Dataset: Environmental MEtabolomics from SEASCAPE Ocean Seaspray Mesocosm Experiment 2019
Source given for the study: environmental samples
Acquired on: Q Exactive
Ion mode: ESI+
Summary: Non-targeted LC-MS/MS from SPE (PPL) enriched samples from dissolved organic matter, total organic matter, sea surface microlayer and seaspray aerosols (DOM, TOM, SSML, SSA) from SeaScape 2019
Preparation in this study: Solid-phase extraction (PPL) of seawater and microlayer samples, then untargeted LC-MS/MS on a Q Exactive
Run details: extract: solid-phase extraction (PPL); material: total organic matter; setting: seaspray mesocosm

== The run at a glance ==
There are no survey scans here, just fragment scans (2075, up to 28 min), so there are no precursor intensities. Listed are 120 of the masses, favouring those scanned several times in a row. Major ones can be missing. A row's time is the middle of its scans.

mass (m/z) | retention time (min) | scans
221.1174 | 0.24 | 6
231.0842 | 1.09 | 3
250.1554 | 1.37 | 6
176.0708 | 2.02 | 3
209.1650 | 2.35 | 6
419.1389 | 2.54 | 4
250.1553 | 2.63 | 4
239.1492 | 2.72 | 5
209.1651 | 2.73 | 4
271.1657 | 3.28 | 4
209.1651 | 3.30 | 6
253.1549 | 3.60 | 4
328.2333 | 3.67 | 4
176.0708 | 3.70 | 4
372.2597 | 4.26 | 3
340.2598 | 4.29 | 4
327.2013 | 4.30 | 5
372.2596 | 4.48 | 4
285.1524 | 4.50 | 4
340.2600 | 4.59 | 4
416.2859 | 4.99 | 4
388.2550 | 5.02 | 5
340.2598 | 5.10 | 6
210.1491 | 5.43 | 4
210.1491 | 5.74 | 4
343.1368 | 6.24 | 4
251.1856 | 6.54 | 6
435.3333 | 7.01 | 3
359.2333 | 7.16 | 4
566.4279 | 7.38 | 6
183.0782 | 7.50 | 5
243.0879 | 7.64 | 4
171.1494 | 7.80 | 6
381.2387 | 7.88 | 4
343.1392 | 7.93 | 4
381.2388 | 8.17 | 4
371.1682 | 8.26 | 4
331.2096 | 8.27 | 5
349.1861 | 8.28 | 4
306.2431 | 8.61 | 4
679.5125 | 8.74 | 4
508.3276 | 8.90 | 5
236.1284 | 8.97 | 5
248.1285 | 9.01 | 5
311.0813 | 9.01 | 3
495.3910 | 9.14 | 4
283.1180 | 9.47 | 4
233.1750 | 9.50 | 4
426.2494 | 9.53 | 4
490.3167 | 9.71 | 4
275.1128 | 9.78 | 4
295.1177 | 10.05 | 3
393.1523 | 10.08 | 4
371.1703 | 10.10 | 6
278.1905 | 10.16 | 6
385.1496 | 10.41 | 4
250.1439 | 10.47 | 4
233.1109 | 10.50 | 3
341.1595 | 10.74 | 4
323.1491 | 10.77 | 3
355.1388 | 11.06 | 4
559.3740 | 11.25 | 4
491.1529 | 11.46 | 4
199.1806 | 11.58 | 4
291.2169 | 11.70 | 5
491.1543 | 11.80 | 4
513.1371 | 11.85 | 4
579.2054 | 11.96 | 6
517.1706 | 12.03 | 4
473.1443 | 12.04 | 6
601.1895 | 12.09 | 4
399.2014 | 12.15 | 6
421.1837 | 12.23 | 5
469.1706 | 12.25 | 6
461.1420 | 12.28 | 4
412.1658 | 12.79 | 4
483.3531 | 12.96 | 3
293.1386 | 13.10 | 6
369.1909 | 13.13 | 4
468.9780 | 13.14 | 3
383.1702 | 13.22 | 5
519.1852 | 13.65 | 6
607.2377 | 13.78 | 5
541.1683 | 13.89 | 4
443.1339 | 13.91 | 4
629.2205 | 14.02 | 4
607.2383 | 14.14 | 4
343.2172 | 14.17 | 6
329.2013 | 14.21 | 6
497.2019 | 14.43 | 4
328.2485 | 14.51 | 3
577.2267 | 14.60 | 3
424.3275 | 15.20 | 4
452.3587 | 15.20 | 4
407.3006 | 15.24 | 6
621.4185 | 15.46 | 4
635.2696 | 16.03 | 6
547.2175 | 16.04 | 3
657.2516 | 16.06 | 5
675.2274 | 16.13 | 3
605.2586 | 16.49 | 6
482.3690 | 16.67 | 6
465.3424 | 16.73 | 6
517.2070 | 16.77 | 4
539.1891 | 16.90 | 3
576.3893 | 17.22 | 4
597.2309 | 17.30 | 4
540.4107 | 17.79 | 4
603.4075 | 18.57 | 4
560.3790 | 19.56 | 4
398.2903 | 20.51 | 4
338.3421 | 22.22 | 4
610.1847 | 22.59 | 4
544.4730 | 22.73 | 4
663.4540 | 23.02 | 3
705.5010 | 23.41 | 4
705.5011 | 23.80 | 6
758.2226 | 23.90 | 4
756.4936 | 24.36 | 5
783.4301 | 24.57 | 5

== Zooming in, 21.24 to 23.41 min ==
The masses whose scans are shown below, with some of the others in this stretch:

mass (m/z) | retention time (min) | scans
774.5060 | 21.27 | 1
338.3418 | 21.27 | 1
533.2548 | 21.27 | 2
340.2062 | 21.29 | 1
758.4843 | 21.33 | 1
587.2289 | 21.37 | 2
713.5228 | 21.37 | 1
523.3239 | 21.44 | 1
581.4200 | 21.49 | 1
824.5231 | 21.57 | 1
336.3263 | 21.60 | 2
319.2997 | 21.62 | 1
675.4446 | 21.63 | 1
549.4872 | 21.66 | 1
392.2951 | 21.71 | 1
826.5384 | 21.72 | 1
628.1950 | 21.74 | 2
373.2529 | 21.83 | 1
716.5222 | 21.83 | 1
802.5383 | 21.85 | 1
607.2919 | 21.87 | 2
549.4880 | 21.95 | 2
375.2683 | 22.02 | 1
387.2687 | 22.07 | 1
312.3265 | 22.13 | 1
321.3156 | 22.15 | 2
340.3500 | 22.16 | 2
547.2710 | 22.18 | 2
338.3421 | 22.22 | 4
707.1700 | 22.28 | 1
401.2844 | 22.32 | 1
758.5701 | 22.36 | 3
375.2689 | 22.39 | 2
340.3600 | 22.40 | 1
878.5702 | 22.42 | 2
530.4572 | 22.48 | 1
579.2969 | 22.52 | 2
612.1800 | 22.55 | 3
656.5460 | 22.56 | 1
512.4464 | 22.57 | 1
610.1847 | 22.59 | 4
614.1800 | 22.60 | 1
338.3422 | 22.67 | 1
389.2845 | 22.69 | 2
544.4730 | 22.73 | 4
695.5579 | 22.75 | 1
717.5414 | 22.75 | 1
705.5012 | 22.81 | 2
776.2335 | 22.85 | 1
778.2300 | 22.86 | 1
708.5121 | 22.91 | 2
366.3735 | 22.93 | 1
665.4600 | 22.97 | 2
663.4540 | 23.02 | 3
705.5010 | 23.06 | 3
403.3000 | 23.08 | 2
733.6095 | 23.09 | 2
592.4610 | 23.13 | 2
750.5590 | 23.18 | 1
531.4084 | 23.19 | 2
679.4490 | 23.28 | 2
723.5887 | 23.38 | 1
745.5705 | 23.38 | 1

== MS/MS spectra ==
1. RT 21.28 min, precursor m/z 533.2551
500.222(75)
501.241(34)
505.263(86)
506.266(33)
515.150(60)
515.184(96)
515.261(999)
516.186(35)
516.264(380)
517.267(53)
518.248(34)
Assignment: Best ion formula, uncertain: C33H33N4O3+. This scan alone may not settle the call. Some main peaks are unassigned, so the spectrum may be mixed.

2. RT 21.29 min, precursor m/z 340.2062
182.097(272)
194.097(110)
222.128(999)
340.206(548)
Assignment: Best ion formula, uncertain: C25H26N+.
Fragment ions: 340.206 C25H26N+ (precursor); 222.128 C16H16N+; 194.097 C14H12N+; 182.097 C13H12N+

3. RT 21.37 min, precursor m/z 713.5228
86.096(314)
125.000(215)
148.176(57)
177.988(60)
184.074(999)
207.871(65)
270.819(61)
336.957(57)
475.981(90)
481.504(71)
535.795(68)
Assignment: Best ion formula, uncertain: C39H74N2O7P+. This scan alone may not settle the call.
Fragment ions: 184.074 C5H15NO4P+; 125.000 C2H6O4P+; 86.096 C5H12N+

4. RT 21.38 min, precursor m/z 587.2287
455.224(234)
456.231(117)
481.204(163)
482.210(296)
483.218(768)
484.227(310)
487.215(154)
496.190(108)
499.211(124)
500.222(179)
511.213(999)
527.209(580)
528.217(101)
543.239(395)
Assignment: Ion C35H31N4O5+, likely [M+H]+ of C35H30N4O5; structure open.
Fragment ions: 543.239 C34H31N4O3+ (CO2 lost); 527.209 C33H27N4O3+ (C2H4O2 lost); 511.213 C33H27N4O2+ (C2H4O3 lost); 500.222 C34H30NO3+ (CHN3O2 lost); 496.190 C34H26NO3+ (CH5N3O2 lost); 487.215 C33H29NO3+•; 484.227 C34H30NO2+; 481.204 C34H27NO2+•; 455.224 C31H27N4+
Candidates for C35H30N4O5 [M+H]+, with the chance of each: C=CC1=C(C)c2cc3[nH]c(c(C=CC(=O)O)c3C)c3c4nc(cc5[nH]c(cc1n2)c(C)c5C=C)C(C)=C4C(=O)C3C(=O)OC: 44%; none of these: 56%

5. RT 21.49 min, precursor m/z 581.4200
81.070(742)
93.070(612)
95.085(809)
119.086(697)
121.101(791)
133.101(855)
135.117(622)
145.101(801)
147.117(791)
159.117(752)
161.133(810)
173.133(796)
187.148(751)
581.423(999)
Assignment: Best ion formula, uncertain: C37H57O5+.
Fragment ions: 581.423 C37H57O5+ (precursor); 187.148 C14H19+; 173.133 C13H17+; 161.133 C12H17+; 159.117 C12H15+; 147.117 C11H15+; 145.101 C11H13+; 135.117 C10H15+; 133.101 C10H13+; 121.101 C9H13+; 119.086 C9H11+; 95.085 C7H11+; 93.070 C7H9+; 81.070 C6H9+

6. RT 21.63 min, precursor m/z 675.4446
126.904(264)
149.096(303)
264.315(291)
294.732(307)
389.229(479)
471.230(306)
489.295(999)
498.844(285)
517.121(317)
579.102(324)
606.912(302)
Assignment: Best ion formula, uncertain: C37H64NaO9+. This ion alone may not settle the call.

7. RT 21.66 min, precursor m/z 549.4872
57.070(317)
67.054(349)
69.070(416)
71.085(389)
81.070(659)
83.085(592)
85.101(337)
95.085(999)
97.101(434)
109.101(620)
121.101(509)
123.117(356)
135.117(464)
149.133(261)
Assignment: Ion C35H65O4+, likely [M+H-H2O]+ of C35H66O5; structure open.
Fragment ions: 149.133 C11H17+; 135.117 C10H15+; 123.117 C9H15+; 121.101 C9H13+; 109.101 C8H13+; 97.101 C7H13+; 95.085 C7H11+; 85.101 C6H13+; 83.085 C6H11+; 81.070 C6H9+; 71.085 C5H11+; 69.070 C5H9+; 67.054 C5H7+; 57.070 C4H9+

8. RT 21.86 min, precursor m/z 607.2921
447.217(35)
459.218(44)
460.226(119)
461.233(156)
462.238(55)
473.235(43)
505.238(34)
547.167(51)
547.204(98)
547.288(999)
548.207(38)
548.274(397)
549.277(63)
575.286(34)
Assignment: Ion C36H39N4O5+, likely [M+H]+ of C36H38N4O5; structure open.

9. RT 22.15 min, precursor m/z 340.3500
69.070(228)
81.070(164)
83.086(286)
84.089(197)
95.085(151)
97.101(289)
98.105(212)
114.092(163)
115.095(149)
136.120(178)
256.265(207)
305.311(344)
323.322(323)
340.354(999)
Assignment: Small ions: 114.092 C6H12NO+, 97.101 C7H13+, 95.085 C7H11+, 83.086 C6H11+, 81.070 C6H9+, 69.070 C5H9+. No formula scored well. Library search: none.

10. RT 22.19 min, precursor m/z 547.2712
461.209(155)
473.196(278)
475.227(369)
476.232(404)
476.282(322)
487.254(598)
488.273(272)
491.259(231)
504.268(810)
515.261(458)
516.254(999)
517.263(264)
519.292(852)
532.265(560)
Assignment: No formula scored well. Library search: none.

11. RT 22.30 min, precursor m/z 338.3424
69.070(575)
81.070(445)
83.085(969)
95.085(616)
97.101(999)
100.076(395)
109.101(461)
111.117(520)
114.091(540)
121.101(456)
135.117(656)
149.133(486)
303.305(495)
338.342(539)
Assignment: Ion C22H44NO+, likely [M+H]+ of C22H43NO; structure open. Likely class: Fatty Acyls.
Fragment ions: 338.342 C22H44NO+ (precursor); 303.305 C22H39+ (H2O + NH3 lost); 149.133 C11H17+; 135.117 C10H15+; 121.101 C9H13+; 114.091 C6H12NO+; 111.117 C8H15+; 109.101 C8H13+; 100.076 C5H10NO+; 97.101 C7H13+; 95.085 C7H11+; 83.085 C6H11+; 81.070 C6H9+; 69.070 C5H9+

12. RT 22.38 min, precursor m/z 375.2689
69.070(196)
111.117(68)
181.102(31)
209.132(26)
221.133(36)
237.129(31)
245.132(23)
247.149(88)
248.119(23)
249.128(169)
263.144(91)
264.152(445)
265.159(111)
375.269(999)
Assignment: Best ion formula, uncertain: C27H35O+.
Fragment ions: 375.269 C27H35O+ (precursor); 265.159 C19H21O+; 264.152 C19H20O+•; 263.144 C19H19O+; 249.128 C18H17O+; 247.149 C19H19+; 245.132 C19H17+; 221.133 C17H17+; 209.132 C16H17+; 111.117 C8H15+; 69.070 C5H9+
Candidates for C27H34O [M+H]+, with the chance of each: CC(C)CC=CC(C)C1CC=C2C3=C(C=CC21C)C1(C)CCC(=O)C=C1C=C3 (in silico): 15%; none of these: 85%

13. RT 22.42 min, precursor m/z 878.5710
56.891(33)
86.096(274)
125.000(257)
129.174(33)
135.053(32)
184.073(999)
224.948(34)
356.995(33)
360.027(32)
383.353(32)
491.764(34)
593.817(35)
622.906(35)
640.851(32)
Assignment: phosphatidylcholine; PC 44:12; C52H80NO8P; [M+H]+.
Fragment ions: 184.073 C5H15NO4P+; 125.000 C2H6O4P+; 86.096 C5H12N+

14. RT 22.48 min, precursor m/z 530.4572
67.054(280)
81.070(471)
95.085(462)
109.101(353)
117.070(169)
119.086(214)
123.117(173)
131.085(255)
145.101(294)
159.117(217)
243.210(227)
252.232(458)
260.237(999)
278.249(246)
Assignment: Ion C34H60NO3+, likely [M+H]+ of C34H59NO3; structure open.
Fragment ions: 260.237 C18H30N+; 252.232 C16H30NO+; 243.210 C18H27+; 159.117 C12H15+; 145.101 C11H13+; 131.085 C10H11+; 123.117 C9H15+; 119.086 C9H11+; 117.070 C9H9+; 109.101 C8H13+; 95.085 C7H11+; 81.070 C6H9+; 67.054 C5H7+

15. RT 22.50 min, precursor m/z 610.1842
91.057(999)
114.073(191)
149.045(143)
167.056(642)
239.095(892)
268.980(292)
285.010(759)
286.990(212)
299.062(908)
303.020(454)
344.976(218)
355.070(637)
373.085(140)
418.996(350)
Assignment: Reads as siloxane background ion.

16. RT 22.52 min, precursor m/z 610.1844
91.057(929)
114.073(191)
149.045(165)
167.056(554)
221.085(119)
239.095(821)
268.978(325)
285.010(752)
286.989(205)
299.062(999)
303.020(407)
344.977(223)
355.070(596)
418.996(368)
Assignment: Reads as siloxane background ion.

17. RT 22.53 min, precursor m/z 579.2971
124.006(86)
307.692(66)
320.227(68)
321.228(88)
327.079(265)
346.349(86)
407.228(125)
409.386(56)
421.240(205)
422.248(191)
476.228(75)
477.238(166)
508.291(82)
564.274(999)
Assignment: Ion C35H39N4O4+, likely [M+H]+ of C35H38N4O4; structure open. Likely class: Tetrapyrroles and derivatives. This scan alone may not settle the call.
Fragment ions: 564.274 C34H36N4O4+•; 422.248 C30H32NO+; 421.240 C30H31NO+•; 321.228 C17H29N4O2+
Candidates for C35H38N4O4 [M+H]+, with the chance of each: CCC1=C(C)C2=NC1=CC1=C(C)C3=C(O)CC(=C4NC(=C(C)C5=NC(=C2)C(C(C)=O)=C5C)C(C)C4CCC(=O)OC)C3=N1: 10%; CCC(O)=C1C2=NC(=C1C)C=C1NC(=C3CC(=O)C4=C(C)C(=CC5=NC(=C2)C(C)=C5CC)N=C34)C(CCC(=O)OC)C1C: 4%; none of these: 86%

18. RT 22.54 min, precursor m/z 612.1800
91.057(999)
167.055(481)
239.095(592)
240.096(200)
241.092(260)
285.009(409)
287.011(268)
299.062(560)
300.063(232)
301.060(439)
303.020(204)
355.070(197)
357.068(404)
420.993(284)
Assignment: Reads as siloxane background ion. This scan alone may not settle the call.

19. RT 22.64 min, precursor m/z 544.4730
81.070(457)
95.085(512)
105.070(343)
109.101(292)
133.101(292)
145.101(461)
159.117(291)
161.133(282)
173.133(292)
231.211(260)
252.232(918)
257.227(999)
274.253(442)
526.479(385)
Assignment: Composition C35H62NO3+; not identified further.
Fragment ions: 274.253 C19H32N+; 257.227 C19H29+; 252.232 C16H30NO+; 231.211 C17H27+; 173.133 C13H17+; 161.133 C12H17+; 159.117 C12H15+; 145.101 C11H13+; 133.101 C10H13+; 109.101 C8H13+; 105.070 C8H9+; 95.085 C7H11+; 81.070 C6H9+

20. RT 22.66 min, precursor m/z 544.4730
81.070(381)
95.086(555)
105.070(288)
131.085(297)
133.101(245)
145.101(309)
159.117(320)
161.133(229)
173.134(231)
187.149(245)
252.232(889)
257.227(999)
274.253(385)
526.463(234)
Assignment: Composition C35H62NO3+; not identified further.
Fragment ions: 526.463 C35H60NO2+ (H2O lost); 274.253 C19H32N+; 257.227 C19H29+; 252.232 C16H30NO+; 187.149 C14H19+; 161.133 C12H17+; 159.117 C12H15+; 145.101 C11H13+; 133.101 C10H13+; 131.085 C10H11+; 105.070 C8H9+; 95.086 C7H11+; 81.070 C6H9+

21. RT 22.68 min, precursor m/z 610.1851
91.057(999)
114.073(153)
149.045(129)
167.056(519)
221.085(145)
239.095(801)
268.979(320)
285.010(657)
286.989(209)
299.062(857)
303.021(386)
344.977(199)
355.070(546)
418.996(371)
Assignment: Reads as siloxane background ion.

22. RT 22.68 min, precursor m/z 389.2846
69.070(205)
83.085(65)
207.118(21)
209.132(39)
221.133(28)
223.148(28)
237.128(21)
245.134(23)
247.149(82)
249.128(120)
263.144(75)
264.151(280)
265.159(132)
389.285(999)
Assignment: Tentative formulas, best first: C28H37O+, score 0.88. Assuming C28H37O+: peaks explained: 265.159 C19H21O+, 263.144 C19H19O+, 249.128 C18H17O+, 247.149 C19H19+, 237.128 C17H17O+, 223.148 C17H19+, 221.133 C17H17+, 209.132 C16H17+, 83.085 C6H11+, 69.070 C5H9+. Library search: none.

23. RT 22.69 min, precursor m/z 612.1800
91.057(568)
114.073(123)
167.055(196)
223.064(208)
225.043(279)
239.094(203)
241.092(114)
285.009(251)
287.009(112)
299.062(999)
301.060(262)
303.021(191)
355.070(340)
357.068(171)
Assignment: Reads as siloxane background ion.

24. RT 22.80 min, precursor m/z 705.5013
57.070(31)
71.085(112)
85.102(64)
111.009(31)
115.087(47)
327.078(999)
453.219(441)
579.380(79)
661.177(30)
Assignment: Best ion formula, uncertain: C45H70O4P+.
Fragment ions: 453.219 C27H34O4P+; 327.078 C18H16O4P+; 85.102 C6H13+; 71.085 C5H11+
Candidates for C45H69O4P [M+H]+, with the chance of each: tris(2-nonylphenyl) phosphate, CCCCCCCCCc1ccccc1OP(=O)(Oc1ccccc1CCCCCCCCC)Oc1ccccc1CCCCCCCCC: 9%; tris[2-(7-methyloctyl)phenyl] phosphate, CC(C)CCCCCCc1ccccc1OP(=O)(Oc1ccccc1CCCCCCC(C)C)Oc1ccccc1CCCCCCC(C)C: 7%; tris(4-nonylphenyl) phosphate, CCCCCCCCCc1ccc(OP(=O)(Oc2ccc(CCCCCCCCC)cc2)Oc2ccc(CCCCCCCCC)cc2)cc1: 7%; CCCCCCC(C)(C)c1ccc(OP(=O)(Oc2ccc(C(C)(C)CCCCCC)cc2)Oc2ccc(C(C)(C)CCCCCC)cc2)cc1 (in silico): 4%; none of these: 73%

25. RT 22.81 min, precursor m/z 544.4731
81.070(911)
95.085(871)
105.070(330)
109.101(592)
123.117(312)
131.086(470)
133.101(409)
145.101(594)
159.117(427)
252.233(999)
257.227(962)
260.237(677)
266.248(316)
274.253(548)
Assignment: Composition C35H62NO3+; not identified further.
Fragment ions: 274.253 C19H32N+; 266.248 C17H32NO+; 260.237 C18H30N+; 257.227 C19H29+; 252.233 C16H30NO+; 159.117 C12H15+; 145.101 C11H13+; 133.101 C10H13+; 131.086 C10H11+; 123.117 C9H15+; 109.101 C8H13+; 105.070 C8H9+; 95.085 C7H11+; 81.070 C6H9+

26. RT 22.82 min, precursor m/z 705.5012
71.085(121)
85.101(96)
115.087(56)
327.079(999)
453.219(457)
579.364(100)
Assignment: Best ion formula, uncertain: C45H70O4P+. Likely class: Organic phosphoric acids and derivatives.
Fragment ions: 453.219 C27H34O4P+; 327.079 C18H16O4P+; 85.101 C6H13+; 71.085 C5H11+
Candidates for C45H69O4P [M+H]+, with the chance of each: tris(2-nonylphenyl) phosphate, CCCCCCCCCc1ccccc1OP(=O)(Oc1ccccc1CCCCCCCCC)Oc1ccccc1CCCCCCCCC: 9%; tris[2-(7-methyloctyl)phenyl] phosphate, CC(C)CCCCCCc1ccccc1OP(=O)(Oc1ccccc1CCCCCCC(C)C)Oc1ccccc1CCCCCCC(C)C: 7%; tris(4-nonylphenyl) phosphate, CCCCCCCCCc1ccc(OP(=O)(Oc2ccc(CCCCCCCCC)cc2)Oc2ccc(CCCCCCCCC)cc2)cc1: 7%; CCCCCCC(C)(C)c1ccc(OP(=O)(Oc2ccc(C(C)(C)CCCCCC)cc2)Oc2ccc(C(C)(C)CCCCCC)cc2)cc1 (in silico): 4%; none of these: 73%

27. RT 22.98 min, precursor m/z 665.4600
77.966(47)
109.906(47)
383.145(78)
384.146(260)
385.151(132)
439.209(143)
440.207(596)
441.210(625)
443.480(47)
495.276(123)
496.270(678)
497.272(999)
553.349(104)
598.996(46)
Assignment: Composition C42H64O4P+; not identified further. The selected precursor is its M+2 isotope peak.

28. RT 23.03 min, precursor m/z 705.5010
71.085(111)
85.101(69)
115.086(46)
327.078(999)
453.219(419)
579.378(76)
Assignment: Best ion formula, uncertain: C45H70O4P+. Likely class: Organic phosphoric acids and derivatives.
Fragment ions: 453.219 C27H34O4P+; 327.078 C18H16O4P+; 85.101 C6H13+; 71.085 C5H11+
Candidates for C45H69O4P [M+H]+, with the chance of each: tris(2-nonylphenyl) phosphate, CCCCCCCCCc1ccccc1OP(=O)(Oc1ccccc1CCCCCCCCC)Oc1ccccc1CCCCCCCCC: 9%; tris[2-(7-methyloctyl)phenyl] phosphate, CC(C)CCCCCCc1ccccc1OP(=O)(Oc1ccccc1CCCCCCC(C)C)Oc1ccccc1CCCCCCC(C)C: 7%; tris(4-nonylphenyl) phosphate, CCCCCCCCCc1ccc(OP(=O)(Oc2ccc(CCCCCCCCC)cc2)Oc2ccc(CCCCCCCCC)cc2)cc1: 7%; CCCCCCC(C)(C)c1ccc(OP(=O)(Oc2ccc(C(C)(C)CCCCCC)cc2)Oc2ccc(C(C)(C)CCCCCC)cc2)cc1 (in silico): 4%; none of these: 73%

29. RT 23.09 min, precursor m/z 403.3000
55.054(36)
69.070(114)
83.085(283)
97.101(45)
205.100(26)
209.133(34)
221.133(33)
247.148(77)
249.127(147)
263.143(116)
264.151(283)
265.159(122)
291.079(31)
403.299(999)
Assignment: Tentative formulas, best first: C29H39O+, score 0.83. Assuming C29H39O+: peaks explained: 265.159 C19H21O+, 263.143 C19H19O+, 249.127 C18H17O+, 247.148 C19H19+, 221.133 C17H17+, 209.133 C16H17+, 97.101 C7H13+, 83.085 C6H11+, 69.070 C5H9+, 55.054 C4H7+. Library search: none.

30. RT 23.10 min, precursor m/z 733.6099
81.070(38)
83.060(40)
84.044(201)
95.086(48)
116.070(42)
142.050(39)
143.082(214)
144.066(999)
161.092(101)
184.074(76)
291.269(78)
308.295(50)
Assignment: Small ions: 161.092 C6H13N2O3+, 144.066 C6H10NO3+, 143.082 C6H11N2O2+, 84.044 C4H6NO+. Tentative formulas, best first: C44H81N2O6+, score 0.35. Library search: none.

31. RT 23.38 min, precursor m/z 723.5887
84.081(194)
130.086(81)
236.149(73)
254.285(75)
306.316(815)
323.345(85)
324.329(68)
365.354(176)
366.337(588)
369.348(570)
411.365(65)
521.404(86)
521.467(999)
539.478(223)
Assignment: Small ions: 130.086 C6H12NO2+, 84.081 C5H10N+. Tentative formulas, best first: C42H79N2O7+, score 0.40. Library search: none.

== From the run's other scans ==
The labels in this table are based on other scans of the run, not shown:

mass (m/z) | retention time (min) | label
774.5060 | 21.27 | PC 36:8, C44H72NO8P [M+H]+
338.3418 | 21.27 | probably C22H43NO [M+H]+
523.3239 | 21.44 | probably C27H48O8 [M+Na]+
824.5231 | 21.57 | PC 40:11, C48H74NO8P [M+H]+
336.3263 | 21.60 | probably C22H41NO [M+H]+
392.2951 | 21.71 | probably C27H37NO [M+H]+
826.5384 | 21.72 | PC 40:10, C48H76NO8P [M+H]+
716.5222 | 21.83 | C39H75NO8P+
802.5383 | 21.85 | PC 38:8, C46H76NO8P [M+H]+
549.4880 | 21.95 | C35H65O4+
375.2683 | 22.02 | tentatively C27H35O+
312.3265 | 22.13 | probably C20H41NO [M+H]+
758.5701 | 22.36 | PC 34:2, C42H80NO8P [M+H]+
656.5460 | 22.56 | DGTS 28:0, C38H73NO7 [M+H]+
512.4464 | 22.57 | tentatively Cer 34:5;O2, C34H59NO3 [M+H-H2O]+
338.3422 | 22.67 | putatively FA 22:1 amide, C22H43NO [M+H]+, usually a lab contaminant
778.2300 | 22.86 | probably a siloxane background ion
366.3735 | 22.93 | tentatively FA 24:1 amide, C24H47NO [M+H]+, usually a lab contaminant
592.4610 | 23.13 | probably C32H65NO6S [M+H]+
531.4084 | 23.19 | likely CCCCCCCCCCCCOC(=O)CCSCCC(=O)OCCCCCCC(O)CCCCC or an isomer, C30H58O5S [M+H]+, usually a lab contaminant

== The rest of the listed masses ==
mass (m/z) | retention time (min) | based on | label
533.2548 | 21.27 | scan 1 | tentatively C33H33N4O3+ (the spectrum may be mixed)
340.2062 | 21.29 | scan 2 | tentatively C25H26N+
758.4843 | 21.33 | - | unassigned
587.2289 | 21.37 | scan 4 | probably C35H30N4O5 [M+H]+
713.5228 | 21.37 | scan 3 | tentatively C39H74N2O7P+
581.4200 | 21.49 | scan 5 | tentatively C37H57O5+
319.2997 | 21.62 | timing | probably [M+H-NH3]+ of the molecule that gives 336.3263 (C22H41NO)
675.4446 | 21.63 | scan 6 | tentatively C37H64NaO9+
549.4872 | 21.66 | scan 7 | probably C35H66O5 [M+H-H2O]+
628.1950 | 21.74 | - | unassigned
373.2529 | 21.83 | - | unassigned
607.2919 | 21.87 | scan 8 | probably C36H38N4O5 [M+H]+
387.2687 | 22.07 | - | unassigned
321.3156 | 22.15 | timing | probably [M+H-NH3]+ of the molecule that gives 338.3421 (C22H43NO)
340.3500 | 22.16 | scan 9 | unassigned
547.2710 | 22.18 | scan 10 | unassigned
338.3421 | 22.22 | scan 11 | probably C22H43NO [M+H]+
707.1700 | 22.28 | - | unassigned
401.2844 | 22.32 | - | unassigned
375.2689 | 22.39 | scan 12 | tentatively C27H35O+
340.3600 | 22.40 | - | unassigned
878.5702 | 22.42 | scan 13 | PC 44:12, C52H80NO8P [M+H]+
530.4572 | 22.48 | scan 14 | probably C34H59NO3 [M+H]+
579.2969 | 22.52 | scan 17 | probably C35H38N4O4 [M+H]+
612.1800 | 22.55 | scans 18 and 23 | probably a siloxane background ion
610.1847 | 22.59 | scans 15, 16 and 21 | probably a siloxane background ion
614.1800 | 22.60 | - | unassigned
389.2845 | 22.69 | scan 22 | unassigned
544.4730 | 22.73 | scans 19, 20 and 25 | C35H62NO3+
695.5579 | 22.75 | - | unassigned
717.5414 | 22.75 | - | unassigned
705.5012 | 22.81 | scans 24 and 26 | tentatively C45H70O4P+
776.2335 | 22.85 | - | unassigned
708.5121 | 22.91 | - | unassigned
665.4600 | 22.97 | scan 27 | perhaps an isotope peak of C42H64O4P+
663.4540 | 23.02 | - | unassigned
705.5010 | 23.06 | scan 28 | tentatively C45H70O4P+
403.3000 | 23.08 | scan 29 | unassigned
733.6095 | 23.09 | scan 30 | unassigned
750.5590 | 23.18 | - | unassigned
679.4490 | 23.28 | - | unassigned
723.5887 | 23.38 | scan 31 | unassigned
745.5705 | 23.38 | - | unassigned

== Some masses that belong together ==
- At 21.60 min, 2 masses probably come from one molecule, C22H41NO: 336.3263 [M+H]+ and 319.2997 [M+H-NH3]+.
- At 22.22 min, 2 masses probably come from one molecule, C22H43NO: 338.3421 [M+H]+ and 321.3156 [M+H-NH3]+.